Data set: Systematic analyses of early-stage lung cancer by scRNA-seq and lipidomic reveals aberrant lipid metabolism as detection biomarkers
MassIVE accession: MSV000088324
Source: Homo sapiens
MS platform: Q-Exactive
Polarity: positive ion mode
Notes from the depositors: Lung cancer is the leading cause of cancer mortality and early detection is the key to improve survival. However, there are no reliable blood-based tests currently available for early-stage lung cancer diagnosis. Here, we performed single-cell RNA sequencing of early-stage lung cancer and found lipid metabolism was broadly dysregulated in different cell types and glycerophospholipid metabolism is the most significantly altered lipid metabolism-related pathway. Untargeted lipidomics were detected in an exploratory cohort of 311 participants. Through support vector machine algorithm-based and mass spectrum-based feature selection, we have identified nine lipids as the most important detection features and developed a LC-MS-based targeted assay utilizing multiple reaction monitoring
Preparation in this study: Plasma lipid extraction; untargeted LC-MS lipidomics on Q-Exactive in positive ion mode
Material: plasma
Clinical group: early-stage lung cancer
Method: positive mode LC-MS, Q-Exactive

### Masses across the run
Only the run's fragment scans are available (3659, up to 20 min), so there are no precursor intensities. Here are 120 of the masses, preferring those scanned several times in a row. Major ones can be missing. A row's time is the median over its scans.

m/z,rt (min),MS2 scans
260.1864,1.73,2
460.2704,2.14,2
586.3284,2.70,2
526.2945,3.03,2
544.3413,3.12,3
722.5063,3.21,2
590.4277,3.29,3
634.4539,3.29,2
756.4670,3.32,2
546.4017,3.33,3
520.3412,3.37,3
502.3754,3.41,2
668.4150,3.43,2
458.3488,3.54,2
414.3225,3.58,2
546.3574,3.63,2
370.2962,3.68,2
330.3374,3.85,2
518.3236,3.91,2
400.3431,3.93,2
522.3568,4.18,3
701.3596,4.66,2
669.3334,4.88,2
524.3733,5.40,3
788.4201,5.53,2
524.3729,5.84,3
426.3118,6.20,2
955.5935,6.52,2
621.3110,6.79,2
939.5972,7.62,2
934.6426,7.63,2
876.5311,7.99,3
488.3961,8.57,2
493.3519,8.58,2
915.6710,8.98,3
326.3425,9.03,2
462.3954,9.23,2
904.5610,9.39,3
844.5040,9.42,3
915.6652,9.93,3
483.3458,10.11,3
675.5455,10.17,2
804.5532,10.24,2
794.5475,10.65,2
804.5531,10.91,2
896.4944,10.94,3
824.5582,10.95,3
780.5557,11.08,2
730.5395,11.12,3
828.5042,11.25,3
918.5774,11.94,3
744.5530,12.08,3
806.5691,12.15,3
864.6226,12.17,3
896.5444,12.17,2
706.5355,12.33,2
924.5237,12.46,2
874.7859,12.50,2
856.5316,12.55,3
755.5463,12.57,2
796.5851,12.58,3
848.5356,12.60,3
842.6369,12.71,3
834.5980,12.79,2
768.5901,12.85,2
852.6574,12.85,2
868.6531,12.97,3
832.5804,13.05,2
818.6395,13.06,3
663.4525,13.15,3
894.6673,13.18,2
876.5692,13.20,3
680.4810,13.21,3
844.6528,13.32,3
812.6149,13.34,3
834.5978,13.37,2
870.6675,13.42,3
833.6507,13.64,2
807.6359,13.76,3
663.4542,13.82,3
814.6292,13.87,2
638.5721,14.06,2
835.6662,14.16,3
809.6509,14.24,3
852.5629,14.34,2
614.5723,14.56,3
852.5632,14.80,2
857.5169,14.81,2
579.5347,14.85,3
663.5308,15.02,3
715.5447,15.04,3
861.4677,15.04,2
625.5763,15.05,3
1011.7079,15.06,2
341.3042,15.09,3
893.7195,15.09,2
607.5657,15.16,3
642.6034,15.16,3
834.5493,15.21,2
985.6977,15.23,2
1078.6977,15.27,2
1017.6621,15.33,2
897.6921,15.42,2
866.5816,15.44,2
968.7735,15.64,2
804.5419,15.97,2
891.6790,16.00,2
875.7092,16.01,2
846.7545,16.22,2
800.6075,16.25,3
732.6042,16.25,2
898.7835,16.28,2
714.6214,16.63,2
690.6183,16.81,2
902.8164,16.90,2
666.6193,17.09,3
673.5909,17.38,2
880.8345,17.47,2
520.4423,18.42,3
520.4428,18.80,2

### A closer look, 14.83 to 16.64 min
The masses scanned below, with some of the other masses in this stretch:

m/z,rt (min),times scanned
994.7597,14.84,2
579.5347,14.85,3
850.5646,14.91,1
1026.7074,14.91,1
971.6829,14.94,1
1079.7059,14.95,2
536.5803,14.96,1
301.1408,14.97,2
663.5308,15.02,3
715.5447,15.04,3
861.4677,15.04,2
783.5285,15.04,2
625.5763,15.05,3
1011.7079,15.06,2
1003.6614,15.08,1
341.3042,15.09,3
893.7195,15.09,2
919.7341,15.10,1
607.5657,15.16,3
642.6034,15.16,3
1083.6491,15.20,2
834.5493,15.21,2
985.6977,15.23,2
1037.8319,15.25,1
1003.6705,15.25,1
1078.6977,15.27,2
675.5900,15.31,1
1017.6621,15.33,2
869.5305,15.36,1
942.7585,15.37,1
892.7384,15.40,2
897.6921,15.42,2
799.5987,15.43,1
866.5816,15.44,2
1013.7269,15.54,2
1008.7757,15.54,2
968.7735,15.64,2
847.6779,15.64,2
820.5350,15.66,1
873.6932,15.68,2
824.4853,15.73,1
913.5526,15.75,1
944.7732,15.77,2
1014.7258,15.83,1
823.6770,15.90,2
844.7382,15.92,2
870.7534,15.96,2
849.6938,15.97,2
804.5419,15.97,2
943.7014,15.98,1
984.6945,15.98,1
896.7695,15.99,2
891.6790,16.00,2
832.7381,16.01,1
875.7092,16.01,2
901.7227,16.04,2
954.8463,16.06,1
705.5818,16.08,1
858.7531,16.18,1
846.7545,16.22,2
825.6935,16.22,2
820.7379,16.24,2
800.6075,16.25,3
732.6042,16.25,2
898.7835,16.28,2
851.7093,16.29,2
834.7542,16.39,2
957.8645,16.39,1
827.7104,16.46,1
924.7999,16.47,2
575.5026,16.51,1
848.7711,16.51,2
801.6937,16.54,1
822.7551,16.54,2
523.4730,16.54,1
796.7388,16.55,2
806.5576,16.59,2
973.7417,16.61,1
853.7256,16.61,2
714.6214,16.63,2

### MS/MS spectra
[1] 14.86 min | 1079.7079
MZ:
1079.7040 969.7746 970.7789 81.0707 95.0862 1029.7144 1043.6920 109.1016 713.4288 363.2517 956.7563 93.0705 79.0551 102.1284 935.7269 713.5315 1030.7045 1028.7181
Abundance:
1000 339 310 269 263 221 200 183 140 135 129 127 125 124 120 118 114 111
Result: Mass differences fit 2 H2O to 1043.6920. By mass alone: 109.1016 C8H13+, 102.1284 C6H16N+, 95.0862 C7H11+, 93.0705 C7H9+, 81.0707 C6H9+, 79.0551 C6H7+. Formula: undetermined. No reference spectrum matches.

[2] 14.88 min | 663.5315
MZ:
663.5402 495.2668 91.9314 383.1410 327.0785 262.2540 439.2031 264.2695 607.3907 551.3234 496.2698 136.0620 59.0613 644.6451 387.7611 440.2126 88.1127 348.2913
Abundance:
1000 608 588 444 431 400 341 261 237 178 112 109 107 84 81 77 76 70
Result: Ion formula probably C39H76KO5+. This ion alone may not settle the call. Some main peaks are unassigned, so the spectrum may be mixed.

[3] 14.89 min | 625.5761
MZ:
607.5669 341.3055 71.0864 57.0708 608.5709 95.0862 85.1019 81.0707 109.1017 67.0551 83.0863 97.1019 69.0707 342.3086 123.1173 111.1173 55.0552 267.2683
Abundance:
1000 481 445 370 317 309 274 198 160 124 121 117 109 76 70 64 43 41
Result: Likely formula C39H76O5 ([M+H]+, ion C39H77O5+). Estimated probability 1.00. Class: Glycerolipids.
Peak formulas, by exact mass:
- 607.5669 C39H75O4+ loss of H2O
- 341.3055 C21H41O3+
- 267.2683 C18H35O+
- 123.1173 C9H15+
- 111.1173 C8H15+
- 109.1017 C8H13+
- 97.1019 C7H13+
- 95.0862 C7H11+
- 85.1019 C6H13+
- 83.0863 C6H11+
- 81.0707 C6H9+
- 71.0864 C5H11+
- 69.0707 C5H9+
- 67.0551 C5H7+
- 57.0708 C4H9+
- 55.0552 C4H7+

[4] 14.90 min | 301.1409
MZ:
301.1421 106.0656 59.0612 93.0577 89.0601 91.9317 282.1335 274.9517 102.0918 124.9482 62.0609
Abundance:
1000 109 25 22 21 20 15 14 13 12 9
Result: Ion formula probably C16H22NaO4+. This scan alone may not settle the call.

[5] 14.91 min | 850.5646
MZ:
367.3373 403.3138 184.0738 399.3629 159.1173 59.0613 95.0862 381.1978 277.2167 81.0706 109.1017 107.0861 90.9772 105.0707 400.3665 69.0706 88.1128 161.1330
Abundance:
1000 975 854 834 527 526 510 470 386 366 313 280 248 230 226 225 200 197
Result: Ion formula probably C45H82NNaO10P+. This ion alone may not settle the call. Estimated probability 0.55.
Peak formulas, by exact mass:
- 161.1330 C12H17+
- 159.1173 C12H15+
- 109.1017 C8H13+
- 107.0861 C8H11+
- 105.0707 C8H9+
- 95.0862 C7H11+
- 88.1128 C5H14N+
- 81.0706 C6H9+
- 69.0706 C5H9+

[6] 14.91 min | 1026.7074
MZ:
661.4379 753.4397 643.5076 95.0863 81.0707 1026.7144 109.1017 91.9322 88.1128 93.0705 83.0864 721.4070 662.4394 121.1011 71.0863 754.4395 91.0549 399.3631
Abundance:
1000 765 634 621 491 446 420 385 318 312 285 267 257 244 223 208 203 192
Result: By mass alone: 109.1017 C8H13+, 95.0863 C7H11+, 93.0705 C7H9+, 91.0549 C7H7+, 88.1128 C5H14N+, 83.0864 C6H11+, 81.0707 C6H9+, 71.0863 C5H11+. Formula: undetermined. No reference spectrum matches.

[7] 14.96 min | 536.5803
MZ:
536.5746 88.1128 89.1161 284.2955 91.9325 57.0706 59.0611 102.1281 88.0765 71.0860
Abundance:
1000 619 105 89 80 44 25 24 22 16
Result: By mass alone: 88.1128 C5H14N+, 57.0706 C4H9+. Formula candidates: C36H74NO+ 0.23. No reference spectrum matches.

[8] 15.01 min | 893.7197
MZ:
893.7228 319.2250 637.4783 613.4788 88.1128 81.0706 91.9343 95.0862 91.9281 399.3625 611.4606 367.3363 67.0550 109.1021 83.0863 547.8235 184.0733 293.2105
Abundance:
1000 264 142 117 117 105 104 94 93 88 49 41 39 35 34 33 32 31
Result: Ion formula probably C55H98NaO7+.
Peak formulas, by exact mass:
- 893.7228 C55H98NaO7+ (precursor)
- 319.2250 C18H32NaO3+
- 109.1021 C8H13+
- 95.0862 C7H11+
- 83.0863 C6H11+
- 81.0706 C6H9+
- 67.0550 C5H7+

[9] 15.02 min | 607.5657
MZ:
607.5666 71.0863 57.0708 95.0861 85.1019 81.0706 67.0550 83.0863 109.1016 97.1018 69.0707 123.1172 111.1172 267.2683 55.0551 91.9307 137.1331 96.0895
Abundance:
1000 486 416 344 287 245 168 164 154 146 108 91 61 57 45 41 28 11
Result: Likely formula C39H76O5 ([M+H-H2O]+, ion C39H75O4+). Estimated probability 0.88.
Peak formulas, by exact mass:
- 607.5666 C39H75O4+ (precursor)
- 267.2683 C18H35O+
- 137.1331 C10H17+
- 123.1172 C9H15+
- 111.1172 C8H15+
- 109.1016 C8H13+
- 97.1018 C7H13+
- 95.0861 C7H11+
- 85.1019 C6H13+
- 83.0863 C6H11+
- 81.0706 C6H9+
- 71.0863 C5H11+
- 69.0707 C5H9+
- 67.0550 C5H7+
- 57.0708 C4H9+
- 55.0551 C4H7+

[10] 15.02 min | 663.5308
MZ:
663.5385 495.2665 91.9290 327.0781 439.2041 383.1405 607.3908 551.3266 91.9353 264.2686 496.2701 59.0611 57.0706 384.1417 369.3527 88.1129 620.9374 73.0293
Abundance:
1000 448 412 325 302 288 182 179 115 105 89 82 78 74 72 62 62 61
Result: Appears at about the same time as scan 3, and the two masses fit one molecule, C39H76O5, as [M+H]+ there and [M+K]+ here. From this scan alone: By mass alone: 88.1129 C5H14N+, 73.0293 C3H5O2+, 59.0611 C2H7N2+, 57.0706 C4H9+. Formula: undetermined. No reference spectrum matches.

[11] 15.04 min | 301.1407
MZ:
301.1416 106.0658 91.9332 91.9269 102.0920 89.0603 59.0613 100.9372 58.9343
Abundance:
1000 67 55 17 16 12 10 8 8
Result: Ion formula probably C16H22NaO4+. This scan alone may not settle the call.

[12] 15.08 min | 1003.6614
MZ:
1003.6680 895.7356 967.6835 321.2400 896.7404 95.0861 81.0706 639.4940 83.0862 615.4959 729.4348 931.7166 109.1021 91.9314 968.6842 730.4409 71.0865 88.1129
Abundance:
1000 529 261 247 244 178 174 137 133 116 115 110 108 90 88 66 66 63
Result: Mass differences fit HCl to 967.6835. By mass alone: 109.1021 C8H13+, 95.0861 C7H11+, 88.1129 C5H14N+, 83.0862 C6H11+, 81.0706 C6H9+, 71.0865 C5H11+. Formula: undetermined. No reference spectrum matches.

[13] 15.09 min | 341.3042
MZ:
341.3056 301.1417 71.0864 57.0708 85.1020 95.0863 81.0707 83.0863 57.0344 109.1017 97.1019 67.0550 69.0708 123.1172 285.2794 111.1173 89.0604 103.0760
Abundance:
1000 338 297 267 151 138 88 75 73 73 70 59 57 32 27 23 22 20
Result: Ion formula probably C21H41O3+. Estimated probability 0.79.
Peak formulas, by exact mass:
- 341.3056 C21H41O3+ (precursor)
- 285.2794 C18H37O2+ loss of C3H4O
- 123.1172 C9H15+
- 111.1173 C8H15+
- 109.1017 C8H13+
- 103.0760 C5H11O2+
- 97.1019 C7H13+
- 95.0863 C7H11+
- 85.1020 C6H13+
- 83.0863 C6H11+
- 81.0707 C6H9+
- 71.0864 C5H11+
- 69.0708 C5H9+
- 67.0550 C5H7+
- 57.0708 C4H9+
- 57.0344 C3H5O+

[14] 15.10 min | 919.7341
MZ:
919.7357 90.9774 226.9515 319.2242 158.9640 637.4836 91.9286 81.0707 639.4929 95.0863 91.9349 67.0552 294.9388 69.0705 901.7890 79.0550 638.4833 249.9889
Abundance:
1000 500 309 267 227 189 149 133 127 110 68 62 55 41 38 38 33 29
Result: Ion formula C57H100NaO7+; adduct and structure open. This scan alone may not settle the call.

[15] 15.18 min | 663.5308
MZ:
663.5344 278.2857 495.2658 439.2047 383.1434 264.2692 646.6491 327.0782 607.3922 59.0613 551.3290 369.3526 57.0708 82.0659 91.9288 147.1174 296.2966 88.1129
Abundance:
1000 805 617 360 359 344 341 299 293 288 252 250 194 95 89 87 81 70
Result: This mass peaks at the same time as that of scan 3, and the two masses fit one molecule, C39H76O5, as [M+H]+ there and [M+K]+ here. That would make the ion C39H76KO5+.

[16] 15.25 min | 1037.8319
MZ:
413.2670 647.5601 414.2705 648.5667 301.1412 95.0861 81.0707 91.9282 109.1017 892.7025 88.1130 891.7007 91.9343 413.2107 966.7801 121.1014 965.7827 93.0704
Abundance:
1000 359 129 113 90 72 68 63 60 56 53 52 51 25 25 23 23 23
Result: By mass alone: 109.1017 C8H13+, 95.0861 C7H11+, 88.1130 C5H14N+, 81.0707 C6H9+. Formula: undetermined. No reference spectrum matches.

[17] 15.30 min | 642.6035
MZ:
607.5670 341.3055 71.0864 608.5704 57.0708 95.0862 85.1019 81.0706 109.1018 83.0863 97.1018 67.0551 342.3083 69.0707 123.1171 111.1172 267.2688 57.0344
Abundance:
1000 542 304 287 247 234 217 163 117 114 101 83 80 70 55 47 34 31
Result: This mass peaks at the same time as that of scan 9, and the two masses fit one molecule, C39H76O5, as [M+H-H2O]+ there and [M+NH4]+ here. diacylglycerol; DG 18:0_18:0; C39H76O5; [M+NH4]+.
Peak formulas, by exact mass:
- 607.5670 C39H75O4+ loss of H2O + NH3
- 341.3055 C21H41O3+
- 123.1171 C9H15+
- 111.1172 C8H15+
- 109.1018 C8H13+
- 97.1018 C7H13+
- 95.0862 C7H11+
- 85.1019 C6H13+
- 83.0863 C6H11+
- 81.0706 C6H9+
- 71.0864 C5H11+
- 69.0707 C5H9+
- 67.0551 C5H7+
- 57.0708 C4H9+

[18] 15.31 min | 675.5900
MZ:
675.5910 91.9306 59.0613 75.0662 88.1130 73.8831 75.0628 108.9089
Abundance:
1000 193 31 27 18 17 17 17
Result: Reads as inorganic or metal-containing ion. This scan alone may not settle the call. Estimated probability 0.75.

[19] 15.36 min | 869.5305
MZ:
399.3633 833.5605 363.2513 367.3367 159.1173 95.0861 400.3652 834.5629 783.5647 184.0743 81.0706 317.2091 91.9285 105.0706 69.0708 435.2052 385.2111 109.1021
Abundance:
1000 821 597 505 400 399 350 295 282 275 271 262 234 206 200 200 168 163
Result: Mass differences fit HCl to 833.5605. By mass alone: 109.1021 C8H13+, 105.0706 C8H9+, 95.0861 C7H11+, 81.0706 C6H9+, 69.0708 C5H9+. Formula: undetermined. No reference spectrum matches.

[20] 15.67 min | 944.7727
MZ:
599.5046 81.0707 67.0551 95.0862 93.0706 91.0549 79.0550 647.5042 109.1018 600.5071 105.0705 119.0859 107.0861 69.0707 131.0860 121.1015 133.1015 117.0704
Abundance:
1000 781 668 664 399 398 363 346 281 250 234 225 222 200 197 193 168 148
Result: [M+NH4]+ of TG 58:10, C61H98O6 (rule-based lipid annotation).
Peak formulas, by exact mass:
- 647.5042 C43H67O4+
- 599.5046 C39H67O4+
- 133.1015 C10H13+
- 131.0860 C10H11+
- 121.1015 C9H13+
- 119.0859 C9H11+
- 117.0704 C9H9+
- 109.1018 C8H13+
- 107.0861 C8H11+
- 105.0705 C8H9+
- 95.0862 C7H11+
- 93.0706 C7H9+
- 91.0549 C7H7+
- 81.0707 C6H9+
- 79.0550 C6H7+
- 69.0707 C5H9+
- 67.0551 C5H7+

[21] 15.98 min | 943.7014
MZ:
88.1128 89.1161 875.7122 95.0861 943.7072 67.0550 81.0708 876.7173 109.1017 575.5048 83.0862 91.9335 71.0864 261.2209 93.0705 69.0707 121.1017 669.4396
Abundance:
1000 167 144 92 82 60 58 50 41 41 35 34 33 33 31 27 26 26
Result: By mass alone: 95.0861 C7H11+, 88.1128 C5H14N+, 81.0708 C6H9+, 67.0550 C5H7+. Formula: undetermined. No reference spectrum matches.

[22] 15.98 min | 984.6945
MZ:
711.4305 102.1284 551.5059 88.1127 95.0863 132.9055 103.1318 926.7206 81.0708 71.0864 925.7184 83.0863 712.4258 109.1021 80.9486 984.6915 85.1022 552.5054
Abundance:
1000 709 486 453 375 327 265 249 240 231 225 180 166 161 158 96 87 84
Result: By mass alone: 109.1021 C8H13+, 102.1284 C6H16N+, 95.0863 C7H11+, 88.1127 C5H14N+, 85.1022 C6H13+, 83.0863 C6H11+, 81.0708 C6H9+, 71.0864 C5H11+. Formula: undetermined. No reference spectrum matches.

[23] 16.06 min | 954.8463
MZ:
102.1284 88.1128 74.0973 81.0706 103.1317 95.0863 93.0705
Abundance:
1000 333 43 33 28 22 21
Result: By mass alone: 102.1284 C6H16N+, 88.1128 C5H14N+. Formula: undetermined. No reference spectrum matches.

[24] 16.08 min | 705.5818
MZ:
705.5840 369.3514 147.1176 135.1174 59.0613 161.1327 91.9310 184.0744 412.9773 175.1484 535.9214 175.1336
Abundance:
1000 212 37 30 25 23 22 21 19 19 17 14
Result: Ion formula probably C47H77O4+. Estimated probability 0.62.
Peak formulas, by exact mass:
- 705.5840 C47H77O4+ (precursor)
- 369.3514 C27H45+
- 175.1484 C13H19+
- 175.1336 C9H19O3+
- 161.1327 C12H17+
- 147.1176 C11H15+
- 135.1174 C10H15+

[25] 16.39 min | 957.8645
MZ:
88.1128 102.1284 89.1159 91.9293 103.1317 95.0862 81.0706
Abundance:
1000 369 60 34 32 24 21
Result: Ion formula probably C61H114NO6+. The selected precursor is its M+1 isotope peak. Estimated probability 0.75.

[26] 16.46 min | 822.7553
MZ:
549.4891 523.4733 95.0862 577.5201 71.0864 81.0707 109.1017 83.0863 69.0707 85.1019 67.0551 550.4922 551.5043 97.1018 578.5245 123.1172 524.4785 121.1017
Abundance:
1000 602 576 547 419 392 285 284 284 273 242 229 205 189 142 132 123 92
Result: Level 3: TG 48:1 | C51H96O6 | [M+NH4]+.
Peak formulas, by exact mass:
- 577.5201 C37H69O4+
- 551.5043 C35H67O4+
- 549.4891 C35H65O4+
- 523.4733 C33H63O4+
- 123.1172 C9H15+
- 121.1017 C9H13+
- 109.1017 C8H13+
- 97.1018 C7H13+
- 95.0862 C7H11+
- 85.1019 C6H13+
- 83.0863 C6H11+
- 81.0707 C6H9+
- 71.0864 C5H11+
- 69.0707 C5H9+
- 67.0551 C5H7+

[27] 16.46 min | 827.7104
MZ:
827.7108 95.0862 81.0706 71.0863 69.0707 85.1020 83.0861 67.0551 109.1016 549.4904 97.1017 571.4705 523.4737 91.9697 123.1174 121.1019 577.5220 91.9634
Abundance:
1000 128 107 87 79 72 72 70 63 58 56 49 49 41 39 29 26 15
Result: Comes out with scan 26, and the two masses fit one molecule, C51H96O6, as [M+NH4]+ there and [M+Na]+ here. The ion is then C51H96NaO6+.
Peak formulas, by exact mass:
- 827.7108 C51H96NaO6+ (precursor)
- 571.4705 C35H64NaO4+
- 123.1174 C9H15+
- 121.1019 C9H13+
- 109.1016 C8H13+
- 97.1017 C7H13+
- 95.0862 C7H11+
- 85.1020 C6H13+
- 83.0861 C6H11+
- 81.0706 C6H9+
- 71.0863 C5H11+
- 69.0707 C5H9+
- 67.0551 C5H7+

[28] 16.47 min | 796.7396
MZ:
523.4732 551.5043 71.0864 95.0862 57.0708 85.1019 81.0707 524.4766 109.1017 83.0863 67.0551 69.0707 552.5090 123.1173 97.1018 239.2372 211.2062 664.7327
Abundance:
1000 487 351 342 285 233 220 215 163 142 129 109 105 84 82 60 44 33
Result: triacylglycerol; TG 46:0; C49H94O6; [M+NH4]+. Only the total of carbons and double bonds is known.
Peak formulas, by exact mass:
- 551.5043 C35H67O4+
- 523.4732 C33H63O4+
- 239.2372 C16H31O+
- 211.2062 C14H27O+
- 123.1173 C9H15+
- 109.1017 C8H13+
- 97.1018 C7H13+
- 95.0862 C7H11+
- 85.1019 C6H13+
- 83.0863 C6H11+
- 81.0707 C6H9+
- 71.0864 C5H11+
- 69.0707 C5H9+
- 67.0551 C5H7+
- 57.0708 C4H9+

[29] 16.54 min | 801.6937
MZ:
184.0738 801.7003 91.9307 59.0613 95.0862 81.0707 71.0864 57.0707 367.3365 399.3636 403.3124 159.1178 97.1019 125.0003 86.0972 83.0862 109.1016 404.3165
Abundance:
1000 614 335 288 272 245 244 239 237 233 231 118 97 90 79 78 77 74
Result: Appears at about the same time as scan 28, and together they fit one molecule, C49H94O6, as [M+NH4]+ there and [M+Na]+ here. Without that clue: By mass alone: 159.1178 C12H15+, 109.1016 C8H13+, 97.1019 C7H13+, 95.0862 C7H11+, 86.0972 C5H12N+, 83.0862 C6H11+, 81.0707 C6H9+, 71.0864 C5H11+, 59.0613 C2H7N2+, 57.0707 C4H9+. Formula: undetermined. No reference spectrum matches.

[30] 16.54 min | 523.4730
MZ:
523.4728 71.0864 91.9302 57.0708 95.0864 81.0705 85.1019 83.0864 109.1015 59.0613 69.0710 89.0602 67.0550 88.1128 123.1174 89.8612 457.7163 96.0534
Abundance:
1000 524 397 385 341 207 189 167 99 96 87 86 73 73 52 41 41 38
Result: Likely formula C33H64O5 ([M+H-H2O]+, ion C33H63O4+). Estimated probability 0.90.
Peak formulas, by exact mass:
- 523.4728 C33H63O4+ (precursor)
- 123.1174 C9H15+
- 109.1015 C8H13+
- 95.0864 C7H11+
- 85.1019 C6H13+
- 83.0864 C6H11+
- 81.0705 C6H9+
- 71.0864 C5H11+
- 69.0710 C5H9+
- 67.0550 C5H7+
- 57.0708 C4H9+

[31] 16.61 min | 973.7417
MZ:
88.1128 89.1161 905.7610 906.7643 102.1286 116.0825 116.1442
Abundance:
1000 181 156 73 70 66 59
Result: By mass alone: 116.1442 C7H18N+, 102.1286 C6H16N+, 88.1128 C5H14N+. Formula: undetermined. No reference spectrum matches.

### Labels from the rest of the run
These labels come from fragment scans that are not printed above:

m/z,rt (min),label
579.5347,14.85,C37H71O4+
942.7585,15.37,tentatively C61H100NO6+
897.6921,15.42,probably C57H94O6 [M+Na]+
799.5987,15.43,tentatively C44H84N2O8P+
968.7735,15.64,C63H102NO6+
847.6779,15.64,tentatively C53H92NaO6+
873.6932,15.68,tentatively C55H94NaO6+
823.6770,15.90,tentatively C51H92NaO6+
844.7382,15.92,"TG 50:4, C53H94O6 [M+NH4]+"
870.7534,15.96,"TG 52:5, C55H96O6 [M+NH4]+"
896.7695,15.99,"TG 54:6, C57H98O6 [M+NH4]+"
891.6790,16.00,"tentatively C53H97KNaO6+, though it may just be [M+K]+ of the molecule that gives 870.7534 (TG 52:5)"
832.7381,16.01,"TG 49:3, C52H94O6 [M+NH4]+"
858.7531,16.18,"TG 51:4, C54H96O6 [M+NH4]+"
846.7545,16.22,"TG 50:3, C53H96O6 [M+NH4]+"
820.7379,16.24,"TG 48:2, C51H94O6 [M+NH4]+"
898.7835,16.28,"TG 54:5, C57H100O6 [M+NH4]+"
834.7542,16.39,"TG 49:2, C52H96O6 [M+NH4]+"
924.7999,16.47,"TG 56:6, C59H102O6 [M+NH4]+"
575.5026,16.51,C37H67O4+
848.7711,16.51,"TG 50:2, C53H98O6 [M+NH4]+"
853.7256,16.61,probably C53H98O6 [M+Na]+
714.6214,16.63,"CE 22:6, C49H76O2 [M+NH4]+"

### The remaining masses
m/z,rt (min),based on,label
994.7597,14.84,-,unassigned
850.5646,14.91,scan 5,tentatively C45H82NNaO10P+
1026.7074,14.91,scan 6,unassigned
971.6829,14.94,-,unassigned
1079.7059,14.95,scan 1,unassigned
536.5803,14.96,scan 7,unassigned
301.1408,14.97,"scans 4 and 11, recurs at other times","tentatively C16H22NaO4+ (perhaps background, or a peak's tail)"
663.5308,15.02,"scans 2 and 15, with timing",probably [M+K]+ of the molecule that gives 625.5763 (C39H76O5)
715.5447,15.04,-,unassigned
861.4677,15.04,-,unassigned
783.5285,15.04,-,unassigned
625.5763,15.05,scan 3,probably C39H76O5 [M+H]+
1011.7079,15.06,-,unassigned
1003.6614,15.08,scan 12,unassigned
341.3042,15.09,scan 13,tentatively C21H41O3+
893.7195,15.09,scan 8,tentatively C55H98NaO7+
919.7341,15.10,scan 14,probably C57H100NaO7+
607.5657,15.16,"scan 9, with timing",probably [M+H-H2O]+ of the molecule that gives 642.6034 (DG 18:0_18:0)
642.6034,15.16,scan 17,"DG 18:0_18:0, C39H76O5 [M+NH4]+"
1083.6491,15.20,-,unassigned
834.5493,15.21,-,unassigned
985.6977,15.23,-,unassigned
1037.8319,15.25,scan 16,unassigned
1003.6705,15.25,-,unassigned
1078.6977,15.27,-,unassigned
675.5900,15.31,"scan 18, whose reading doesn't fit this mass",unassigned
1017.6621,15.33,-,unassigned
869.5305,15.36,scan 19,unassigned
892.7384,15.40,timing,probably [M+NH4]+ of the molecule that gives 897.6921 (C57H94O6)
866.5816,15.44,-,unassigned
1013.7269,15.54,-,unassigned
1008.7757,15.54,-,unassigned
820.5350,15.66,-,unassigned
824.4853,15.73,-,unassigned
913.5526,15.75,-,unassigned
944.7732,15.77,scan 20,"TG 58:10, C61H98O6 [M+NH4]+"
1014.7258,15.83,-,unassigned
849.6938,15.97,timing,probably [M+Na]+ of the molecule that gives 844.7382 (TG 50:4)
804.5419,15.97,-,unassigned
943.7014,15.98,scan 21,unassigned
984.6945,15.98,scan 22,unassigned
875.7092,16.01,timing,probably [M+Na]+ of the molecule that gives 870.7534 (TG 52:5)
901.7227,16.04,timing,probably [M+Na]+ of the molecule that gives 896.7695 (TG 54:6)
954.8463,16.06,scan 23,unassigned
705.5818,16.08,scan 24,tentatively C47H77O4+
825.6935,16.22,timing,probably [M+Na]+ of the molecule that gives 820.7379 (TG 48:2)
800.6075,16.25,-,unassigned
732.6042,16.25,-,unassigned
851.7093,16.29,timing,probably [M+Na]+ of the molecule that gives 846.7545 (TG 50:3)
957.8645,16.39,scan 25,perhaps an isotope peak of C61H114NO6+
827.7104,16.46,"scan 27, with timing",probably [M+Na]+ of the molecule that gives 822.7551 (TG 48:1)
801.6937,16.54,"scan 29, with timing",probably [M+Na]+ of the molecule that gives 796.7388 (TG 46:0)
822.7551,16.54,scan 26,"TG 48:1, C51H96O6 [M+NH4]+"
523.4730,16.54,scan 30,probably C33H64O5 [M+H-H2O]+
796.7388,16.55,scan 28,"TG 46:0, C49H94O6 [M+NH4]+"
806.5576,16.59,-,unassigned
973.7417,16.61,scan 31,unassigned

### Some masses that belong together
- At 15.05 min, 2 masses probably come from one molecule, C39H76O5: 625.5763 [M+H]+ and 663.5308 [M+K]+.
- At 15.16 min, 2 masses probably come from one molecule, DG 18:0_18:0 (C39H76O5): 642.6034 [M+NH4]+ and 607.5657 [M+H-H2O]+.
- At 15.42 min, 2 masses probably come from one molecule, C57H94O6: 897.6921 [M+Na]+ and 892.7384 [M+NH4]+.
- At 15.92 min, 2 masses probably come from one molecule, TG 50:4 (C53H94O6): 844.7382 [M+NH4]+ and 849.6938 [M+Na]+.
- At 15.96 min, 2 masses probably come from one molecule, TG 52:5 (C55H96O6): 870.7534 [M+NH4]+ and 875.7092 [M+Na]+.
- At 15.99 min, 2 masses probably come from one molecule, TG 54:6 (C57H98O6): 896.7695 [M+NH4]+ and 901.7227 [M+Na]+.
- At 16.22 min, 2 masses probably come from one molecule, TG 50:3 (C53H96O6): 846.7545 [M+NH4]+ and 851.7093 [M+Na]+.
- At 16.24 min, 2 masses probably come from one molecule, TG 48:2 (C51H94O6): 820.7379 [M+NH4]+ and 825.6935 [M+Na]+.
- At 16.54 min, 2 masses probably come from one molecule, TG 48:1 (C51H96O6): 822.7551 [M+NH4]+ and 827.7104 [M+Na]+.
- At 16.55 min, 2 masses probably come from one molecule, TG 46:0 (C49H94O6): 796.7388 [M+NH4]+ and 801.6937 [M+Na]+.